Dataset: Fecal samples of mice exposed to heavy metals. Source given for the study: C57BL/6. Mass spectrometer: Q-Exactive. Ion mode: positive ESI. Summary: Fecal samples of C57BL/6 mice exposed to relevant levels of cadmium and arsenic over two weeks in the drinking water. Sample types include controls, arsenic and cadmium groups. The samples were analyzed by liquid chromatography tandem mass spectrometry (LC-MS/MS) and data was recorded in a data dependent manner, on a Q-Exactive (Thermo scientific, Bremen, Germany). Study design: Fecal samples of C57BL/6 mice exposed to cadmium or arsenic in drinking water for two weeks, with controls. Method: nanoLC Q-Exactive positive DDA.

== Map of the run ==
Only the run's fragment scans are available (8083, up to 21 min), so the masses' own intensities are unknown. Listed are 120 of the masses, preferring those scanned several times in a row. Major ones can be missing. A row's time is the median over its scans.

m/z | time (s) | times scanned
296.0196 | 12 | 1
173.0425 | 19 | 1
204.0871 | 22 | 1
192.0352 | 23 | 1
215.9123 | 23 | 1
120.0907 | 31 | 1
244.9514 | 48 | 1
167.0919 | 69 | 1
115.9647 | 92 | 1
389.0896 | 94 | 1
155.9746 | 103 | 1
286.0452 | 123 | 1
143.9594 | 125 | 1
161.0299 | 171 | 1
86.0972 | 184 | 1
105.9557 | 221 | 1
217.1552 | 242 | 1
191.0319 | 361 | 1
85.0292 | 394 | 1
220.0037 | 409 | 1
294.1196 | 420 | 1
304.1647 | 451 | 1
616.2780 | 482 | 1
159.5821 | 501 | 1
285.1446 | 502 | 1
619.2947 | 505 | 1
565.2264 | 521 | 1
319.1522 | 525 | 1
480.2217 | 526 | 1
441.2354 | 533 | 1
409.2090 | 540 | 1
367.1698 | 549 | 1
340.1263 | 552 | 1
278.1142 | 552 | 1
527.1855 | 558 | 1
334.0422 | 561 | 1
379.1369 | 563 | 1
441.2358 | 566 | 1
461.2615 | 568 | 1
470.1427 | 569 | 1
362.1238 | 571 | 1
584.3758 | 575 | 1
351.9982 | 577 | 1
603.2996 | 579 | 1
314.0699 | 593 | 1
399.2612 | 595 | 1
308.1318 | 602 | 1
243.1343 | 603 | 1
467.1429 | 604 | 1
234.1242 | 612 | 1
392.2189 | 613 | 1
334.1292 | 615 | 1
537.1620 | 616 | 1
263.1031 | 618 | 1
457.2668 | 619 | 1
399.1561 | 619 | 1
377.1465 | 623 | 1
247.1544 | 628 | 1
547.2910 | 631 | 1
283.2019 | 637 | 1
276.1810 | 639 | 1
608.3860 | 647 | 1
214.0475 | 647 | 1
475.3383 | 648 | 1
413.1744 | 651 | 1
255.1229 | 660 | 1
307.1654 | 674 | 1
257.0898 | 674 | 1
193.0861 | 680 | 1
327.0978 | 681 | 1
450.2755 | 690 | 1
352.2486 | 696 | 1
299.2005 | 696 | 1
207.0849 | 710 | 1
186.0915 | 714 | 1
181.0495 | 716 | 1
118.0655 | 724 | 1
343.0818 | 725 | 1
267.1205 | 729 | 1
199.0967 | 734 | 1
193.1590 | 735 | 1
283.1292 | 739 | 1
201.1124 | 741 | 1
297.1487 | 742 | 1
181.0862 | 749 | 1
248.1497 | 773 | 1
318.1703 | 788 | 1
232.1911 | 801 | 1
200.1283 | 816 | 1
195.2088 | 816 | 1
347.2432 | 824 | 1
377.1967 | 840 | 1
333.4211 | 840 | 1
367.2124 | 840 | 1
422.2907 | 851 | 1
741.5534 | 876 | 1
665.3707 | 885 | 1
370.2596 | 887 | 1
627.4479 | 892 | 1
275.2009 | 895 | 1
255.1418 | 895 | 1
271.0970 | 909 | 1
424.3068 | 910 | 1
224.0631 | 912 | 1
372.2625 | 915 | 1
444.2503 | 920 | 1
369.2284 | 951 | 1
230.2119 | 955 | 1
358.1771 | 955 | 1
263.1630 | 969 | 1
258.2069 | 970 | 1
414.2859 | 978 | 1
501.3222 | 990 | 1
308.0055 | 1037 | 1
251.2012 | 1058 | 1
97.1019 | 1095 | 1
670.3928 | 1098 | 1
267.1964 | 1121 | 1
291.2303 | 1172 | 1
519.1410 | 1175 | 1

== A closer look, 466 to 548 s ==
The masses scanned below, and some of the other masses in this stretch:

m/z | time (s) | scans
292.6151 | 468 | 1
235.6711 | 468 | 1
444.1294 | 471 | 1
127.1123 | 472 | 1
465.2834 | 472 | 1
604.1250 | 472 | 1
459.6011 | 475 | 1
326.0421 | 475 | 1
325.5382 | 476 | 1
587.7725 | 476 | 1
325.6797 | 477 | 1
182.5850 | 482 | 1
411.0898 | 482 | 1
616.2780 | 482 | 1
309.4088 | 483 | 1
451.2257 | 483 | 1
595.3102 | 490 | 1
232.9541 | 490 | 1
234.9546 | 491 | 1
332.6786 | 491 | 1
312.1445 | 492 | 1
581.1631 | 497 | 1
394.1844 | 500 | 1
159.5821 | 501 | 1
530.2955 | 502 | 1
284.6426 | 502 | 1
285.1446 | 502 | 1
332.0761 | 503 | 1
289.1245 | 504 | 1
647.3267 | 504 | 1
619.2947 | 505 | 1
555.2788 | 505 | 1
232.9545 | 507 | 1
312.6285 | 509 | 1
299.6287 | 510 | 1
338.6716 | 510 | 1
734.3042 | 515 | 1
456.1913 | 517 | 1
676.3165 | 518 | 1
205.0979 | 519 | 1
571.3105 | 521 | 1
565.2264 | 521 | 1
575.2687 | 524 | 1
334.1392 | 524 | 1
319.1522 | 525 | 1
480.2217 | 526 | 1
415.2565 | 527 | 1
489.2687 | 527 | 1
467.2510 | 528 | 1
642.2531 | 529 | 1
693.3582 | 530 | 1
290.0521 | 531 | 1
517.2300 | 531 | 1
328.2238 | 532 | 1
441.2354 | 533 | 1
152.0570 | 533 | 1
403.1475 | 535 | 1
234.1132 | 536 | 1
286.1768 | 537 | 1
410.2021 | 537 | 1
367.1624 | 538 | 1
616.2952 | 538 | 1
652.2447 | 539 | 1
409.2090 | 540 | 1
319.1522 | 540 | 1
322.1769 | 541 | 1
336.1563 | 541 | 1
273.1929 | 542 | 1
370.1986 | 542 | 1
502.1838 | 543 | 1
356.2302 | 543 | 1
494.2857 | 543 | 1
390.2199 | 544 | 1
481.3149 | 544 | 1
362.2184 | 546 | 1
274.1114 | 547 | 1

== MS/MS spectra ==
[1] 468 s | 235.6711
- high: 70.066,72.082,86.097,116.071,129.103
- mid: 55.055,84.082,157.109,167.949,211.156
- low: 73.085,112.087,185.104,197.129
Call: Not annotated.

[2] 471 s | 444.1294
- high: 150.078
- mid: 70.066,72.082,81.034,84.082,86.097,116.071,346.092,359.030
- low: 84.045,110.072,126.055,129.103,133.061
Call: Small ions: 116.071 C5H10NO2+, 86.097 C5H12N+, 84.082 C5H10N+, 81.034 C5H5O+, 72.082 C4H10N+, 70.066 C4H8N+.

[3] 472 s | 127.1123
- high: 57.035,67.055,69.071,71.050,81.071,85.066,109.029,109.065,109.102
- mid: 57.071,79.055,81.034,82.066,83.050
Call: C8H15O+; most likely C8H14O as [M+H]+. No structure assigned. (p = 0.87).
Peaks: 109.102: C8H13+; 85.066: C5H9O+; 83.050: C5H7O+; 81.071: C6H9+; 79.055: C6H7+; 71.050: C4H7O+; 69.071: C5H9+; 67.055: C5H7+; 57.071: C4H9+; 57.035: C3H5O+

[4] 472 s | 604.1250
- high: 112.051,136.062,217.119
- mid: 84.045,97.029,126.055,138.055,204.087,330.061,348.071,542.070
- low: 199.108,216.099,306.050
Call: Small ions: 126.055 C6H8NO2+, 112.051 C4H6N3O+, 97.029 C5H5O2+, 84.045 C4H6NO+.

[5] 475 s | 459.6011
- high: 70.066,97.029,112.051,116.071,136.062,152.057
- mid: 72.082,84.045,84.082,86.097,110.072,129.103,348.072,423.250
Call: Small ions: 129.103 C6H13N2O+, 116.071 C5H10NO2+, 112.051 C4H6N3O+, 110.072 C5H8N3+, 97.029 C5H5O2+, 86.097 C5H12N+, 84.082 C5H10N+, 84.045 C4H6NO+, 72.082 C4H10N+, 70.066 C4H8N+.

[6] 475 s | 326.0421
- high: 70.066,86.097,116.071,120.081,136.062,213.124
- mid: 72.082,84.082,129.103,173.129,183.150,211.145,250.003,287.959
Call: Small ions: 120.081 C8H10N+, 116.071 C5H10NO2+, 86.097 C5H12N+, 84.082 C5H10N+, 72.082 C4H10N+, 70.066 C4H8N+.

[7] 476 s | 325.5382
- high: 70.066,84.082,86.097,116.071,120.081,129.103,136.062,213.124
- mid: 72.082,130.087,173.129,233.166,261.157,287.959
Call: Small ions: 120.081 C8H10N+, 116.071 C5H10NO2+, 86.097 C5H12N+, 84.082 C5H10N+, 72.082 C4H10N+, 70.066 C4H8N+.

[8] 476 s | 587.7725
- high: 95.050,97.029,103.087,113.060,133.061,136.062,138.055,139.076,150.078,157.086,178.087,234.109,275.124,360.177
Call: Small ions: 113.060 C6H9O2+, 103.087 C4H11N2O+, 97.029 C5H5O2+, 95.050 C6H7O+.

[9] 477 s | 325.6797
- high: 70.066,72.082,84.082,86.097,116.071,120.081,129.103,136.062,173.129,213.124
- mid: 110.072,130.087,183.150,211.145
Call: Small ions: 120.081 C8H10N+, 116.071 C5H10NO2+, 110.072 C5H8N3+, 86.097 C5H12N+, 84.082 C5H10N+, 72.082 C4H10N+, 70.066 C4H8N+.

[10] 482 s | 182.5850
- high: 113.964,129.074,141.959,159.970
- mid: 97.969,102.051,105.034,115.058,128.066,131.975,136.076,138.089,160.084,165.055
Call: Unknown.

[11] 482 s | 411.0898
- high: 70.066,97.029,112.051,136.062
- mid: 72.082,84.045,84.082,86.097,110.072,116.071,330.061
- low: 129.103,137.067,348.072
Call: Small ions: 116.071 C5H10NO2+, 112.051 C4H6N3O+, 110.072 C5H8N3+, 97.029 C5H5O2+, 86.097 C5H12N+, 84.082 C5H10N+, 84.045 C4H6NO+, 72.082 C4H10N+, 70.066 C4H8N+.

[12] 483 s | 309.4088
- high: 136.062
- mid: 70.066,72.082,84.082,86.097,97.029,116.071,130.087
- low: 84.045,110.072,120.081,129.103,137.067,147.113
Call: Small ions: 97.029 C5H5O2+, 86.097 C5H12N+, 84.082 C5H10N+, 72.082 C4H10N+, 70.066 C4H8N+.

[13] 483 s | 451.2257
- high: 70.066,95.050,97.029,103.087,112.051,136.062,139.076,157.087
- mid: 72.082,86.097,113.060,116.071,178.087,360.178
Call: Small ions: 157.087 C8H13O3+, 136.062 C5H6N5+, 116.071 C5H10NO2+, 113.060 C6H9O2+, 112.051 C4H6N3O+, 103.087 C4H11N2O+, 97.029 C5H5O2+, 95.050 C6H7O+, 86.097 C5H12N+, 72.082 C4H10N+, 70.066 C4H8N+.

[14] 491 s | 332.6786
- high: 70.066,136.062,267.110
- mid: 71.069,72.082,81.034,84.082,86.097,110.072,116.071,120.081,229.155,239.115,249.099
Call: Small ions: 120.081 C8H10N+, 116.071 C5H10NO2+, 110.072 C5H8N3+, 86.097 C5H12N+, 84.082 C5H10N+, 81.034 C5H5O+, 72.082 C4H10N+, 70.066 C4H8N+.

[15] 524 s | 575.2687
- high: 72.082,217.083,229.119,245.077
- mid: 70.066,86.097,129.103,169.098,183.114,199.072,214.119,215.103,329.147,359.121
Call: Ion formula probably C23H39N6O11+. (p = 0.63).
Peaks: 359.121: C13H19N4O8+; 245.077: C9H13N2O6+; 229.119: C10H17N2O4+; 217.083: C8H13N2O5+; 215.103: C9H15N2O4+; 214.119: C9H16N3O3+; 199.072: C8H11N2O4+; 183.114: C9H15N2O2+; 169.098: C8H13N2O2+; 129.103: C6H13N2O+; 86.097: C5H12N+; 72.082: C4H10N+; 70.066: C4H8N+

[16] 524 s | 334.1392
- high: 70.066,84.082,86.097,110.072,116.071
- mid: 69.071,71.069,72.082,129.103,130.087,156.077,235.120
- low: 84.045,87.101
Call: Ion formula probably C14H21N3NaO5+. This spectrum alone may not be enough to confirm it. (p = 0.60).
Peaks: 156.077: C6H10N3O2+; 130.087: C6H12NO2+; 129.103: C6H13N2O+; 116.071: C5H10NO2+; 110.072: C5H8N3+; 86.097: C5H12N+; 84.082: C5H10N+; 84.045: C4H6NO+; 72.082: C4H10N+; 70.066: C4H8N+; 69.071: C5H9+

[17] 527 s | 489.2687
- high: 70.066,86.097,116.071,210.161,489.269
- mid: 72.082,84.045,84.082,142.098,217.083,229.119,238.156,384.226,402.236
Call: Ion formula probably C20H37N6O8+. This spectrum alone may not be enough to confirm it. (p = 0.60).
Peaks: 489.269: precursor; 402.236: C17H32N5O6+; 384.226: C17H30N5O5+; 238.156: C12H20N3O2+; 229.119: C10H17N2O4+; 217.083: C8H13N2O5+; 210.161: C11H20N3O+; 142.098: C6H12N3O+; 116.071: C5H10NO2+; 86.097: C5H12N+; 84.082: C5H10N+; 84.045: C4H6NO+; 72.082: C4H10N+; 70.066: C4H8N+
Chance of each structure for C20H36N6O8 [M+H]+: 0.10 CC(C)C(NC(=O)C(CC(=O)O)NC(=O)C(CCCCN)NC(=O)C(N)CCC(N)=O)C(=O)O (in silico); 0.90 something else

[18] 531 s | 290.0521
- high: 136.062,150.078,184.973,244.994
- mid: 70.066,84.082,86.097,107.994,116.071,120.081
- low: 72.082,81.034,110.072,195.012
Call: Mass differences fit C2H7N to 244.994. Small ions: 116.071 C5H10NO2+, 86.097 C5H12N+, 84.082 C5H10N+, 70.066 C4H8N+.

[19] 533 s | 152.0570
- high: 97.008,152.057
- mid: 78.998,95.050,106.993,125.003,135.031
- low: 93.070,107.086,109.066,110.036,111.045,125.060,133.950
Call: The ion is C5H6N5O+.

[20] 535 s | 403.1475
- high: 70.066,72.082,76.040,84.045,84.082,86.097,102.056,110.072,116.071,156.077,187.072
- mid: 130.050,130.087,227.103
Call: Small ions: 156.077 C6H10N3O2+, 130.087 C6H12NO2+, 130.050 C5H8NO3+, 116.071 C5H10NO2+, 110.072 C5H8N3+, 102.056 C4H8NO2+, 86.097 C5H12N+, 84.082 C5H10N+, 84.045 C4H6NO+, 76.040 C2H6NO2+, 72.082 C4H10N+, 70.066 C4H8N+. Candidate ion formulas, none certain: C15H23N4O9+ 0.10.

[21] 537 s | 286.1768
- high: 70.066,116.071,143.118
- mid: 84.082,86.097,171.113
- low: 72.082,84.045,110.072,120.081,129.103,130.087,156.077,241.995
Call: Tentatively Ala-Val-Pro, CC(N)C(=O)NC(C(=O)N1CCCC1C(=O)O)C(C)C or a related isomer (C13H23N3O4, [M+H]+). (p = 0.50). Class: Carboxylic acids and derivatives.
Peaks: 171.113: C8H15N2O2+; 143.118: C7H15N2O+; 116.071: C5H10NO2+; 86.097: C5H12N+; 84.082: C5H10N+; 72.082: C4H10N+; 70.066: C4H8N+

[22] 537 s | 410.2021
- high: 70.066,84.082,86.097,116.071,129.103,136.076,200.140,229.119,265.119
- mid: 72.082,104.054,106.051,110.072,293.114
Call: Mass differences fit C12H20O10 to 86.097. Small ions: 129.103 C6H13N2O+, 116.071 C5H10NO2+, 110.072 C5H8N3+, 106.051 C3H8NO3+, 86.097 C5H12N+, 84.082 C5H10N+, 72.082 C4H10N+, 70.066 C4H8N+.

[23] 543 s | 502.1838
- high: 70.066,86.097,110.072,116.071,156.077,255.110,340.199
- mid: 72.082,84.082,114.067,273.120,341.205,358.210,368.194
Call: Small ions: 156.077 C6H10N3O2+, 116.071 C5H10NO2+, 114.067 C4H8N3O+, 110.072 C5H8N3+, 86.097 C5H12N+, 84.082 C5H10N+, 72.082 C4H10N+, 70.066 C4H8N+. Candidate ion formulas, none certain: C25H32N3O4S2+ 0.23.

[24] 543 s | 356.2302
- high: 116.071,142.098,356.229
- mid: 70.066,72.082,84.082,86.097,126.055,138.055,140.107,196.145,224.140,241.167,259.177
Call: Small ions: 142.098 C6H12N3O+, 126.055 C6H8NO2+, 116.071 C5H10NO2+, 86.097 C5H12N+, 84.082 C5H10N+, 72.082 C4H10N+, 70.066 C4H8N+. Candidate ion formulas, none certain: C16H30N5O4+ 0.36.

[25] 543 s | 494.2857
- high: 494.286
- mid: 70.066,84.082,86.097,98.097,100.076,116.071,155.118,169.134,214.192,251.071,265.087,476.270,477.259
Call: Ion formula probably C28H37N4O4+. What was isolated is the M+1 isotope of that ion. (p = 0.73)

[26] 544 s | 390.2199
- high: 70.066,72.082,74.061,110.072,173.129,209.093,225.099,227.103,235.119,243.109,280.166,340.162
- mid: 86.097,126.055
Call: Small ions: 110.072 C5H8N3+, 86.097 C5H12N+, 74.061 C3H8NO+, 72.082 C4H10N+, 70.066 C4H8N+.

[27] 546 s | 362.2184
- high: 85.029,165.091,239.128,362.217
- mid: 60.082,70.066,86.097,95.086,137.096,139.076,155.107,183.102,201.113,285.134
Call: Likely the lipid CAR 10:1;O3 (C17H31NO7, [M+H]+). (p = 0.87).
Peaks: 362.217: precursor; 285.134: C14H21O6+; 201.113: C10H17O4+; 183.102: C10H15O3+; 165.091: C10H13O2+; 155.107: C9H15O2+; 139.076: C8H11O2+; 137.096: C9H13O+; 95.086: C7H11+; 86.097: C5H12N+; 85.029: C4H5O2+; 70.066: C4H8N+; 60.082: C3H10N+

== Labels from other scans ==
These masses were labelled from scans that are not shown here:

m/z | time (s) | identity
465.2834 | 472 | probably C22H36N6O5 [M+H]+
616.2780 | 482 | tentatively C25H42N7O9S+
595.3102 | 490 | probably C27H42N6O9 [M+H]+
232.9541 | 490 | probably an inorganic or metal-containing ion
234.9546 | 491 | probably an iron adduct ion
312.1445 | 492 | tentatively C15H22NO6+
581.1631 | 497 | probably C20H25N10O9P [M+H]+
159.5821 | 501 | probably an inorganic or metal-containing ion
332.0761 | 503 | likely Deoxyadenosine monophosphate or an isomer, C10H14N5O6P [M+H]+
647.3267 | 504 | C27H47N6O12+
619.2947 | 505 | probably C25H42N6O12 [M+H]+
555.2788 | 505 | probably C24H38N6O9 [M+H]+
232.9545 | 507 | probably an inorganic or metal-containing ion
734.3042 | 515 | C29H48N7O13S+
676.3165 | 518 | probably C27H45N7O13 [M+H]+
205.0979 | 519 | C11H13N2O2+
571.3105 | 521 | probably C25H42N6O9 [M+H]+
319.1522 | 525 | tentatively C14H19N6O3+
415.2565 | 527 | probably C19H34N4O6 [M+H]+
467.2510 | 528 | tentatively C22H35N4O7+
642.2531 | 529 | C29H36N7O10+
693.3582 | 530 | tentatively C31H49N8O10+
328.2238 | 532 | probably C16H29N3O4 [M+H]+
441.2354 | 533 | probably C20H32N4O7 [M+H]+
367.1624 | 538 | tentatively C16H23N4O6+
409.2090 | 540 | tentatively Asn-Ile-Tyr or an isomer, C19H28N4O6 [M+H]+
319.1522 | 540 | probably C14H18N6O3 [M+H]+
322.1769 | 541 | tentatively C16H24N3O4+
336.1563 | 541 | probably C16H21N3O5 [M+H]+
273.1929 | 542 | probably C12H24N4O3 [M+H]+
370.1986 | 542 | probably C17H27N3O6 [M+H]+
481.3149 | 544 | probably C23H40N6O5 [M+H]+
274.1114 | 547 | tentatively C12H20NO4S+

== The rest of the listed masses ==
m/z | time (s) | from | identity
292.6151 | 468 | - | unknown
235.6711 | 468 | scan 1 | unknown
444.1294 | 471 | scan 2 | unknown
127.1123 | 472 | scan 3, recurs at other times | probably C8H14O [M+H]+ (perhaps background, or a peak's tail)
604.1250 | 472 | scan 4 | unknown
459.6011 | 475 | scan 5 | unknown
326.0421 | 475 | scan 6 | unknown
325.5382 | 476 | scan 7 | unknown
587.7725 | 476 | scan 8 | unknown
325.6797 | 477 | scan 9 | unknown
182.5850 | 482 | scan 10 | unknown
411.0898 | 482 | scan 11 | unknown
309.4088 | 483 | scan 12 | unknown
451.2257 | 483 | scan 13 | unknown
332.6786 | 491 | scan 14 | unknown
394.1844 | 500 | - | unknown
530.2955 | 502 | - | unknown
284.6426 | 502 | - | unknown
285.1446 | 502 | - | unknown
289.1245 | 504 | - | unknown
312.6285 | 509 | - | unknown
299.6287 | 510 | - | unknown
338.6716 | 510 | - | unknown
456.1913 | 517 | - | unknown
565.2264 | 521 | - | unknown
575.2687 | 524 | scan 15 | tentatively C23H39N6O11+
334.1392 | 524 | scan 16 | tentatively C14H21N3NaO5+
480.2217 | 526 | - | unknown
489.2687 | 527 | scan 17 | tentatively C20H37N6O8+
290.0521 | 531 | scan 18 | unknown
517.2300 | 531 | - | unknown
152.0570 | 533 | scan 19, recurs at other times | probably C5H6N5O+ (perhaps background, or a peak's tail)
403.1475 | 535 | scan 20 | unknown
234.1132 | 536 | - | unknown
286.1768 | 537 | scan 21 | tentatively Ala-Val-Pro or an isomer, C13H23N3O4 [M+H]+
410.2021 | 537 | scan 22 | unknown
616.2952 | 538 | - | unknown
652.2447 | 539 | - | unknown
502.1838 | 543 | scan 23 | unknown
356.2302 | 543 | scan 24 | unknown
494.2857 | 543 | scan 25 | perhaps an isotope peak of C28H37N4O4+
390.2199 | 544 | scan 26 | unknown
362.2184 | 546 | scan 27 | likely CAR 10:1;O3, C17H31NO7 [M+H]+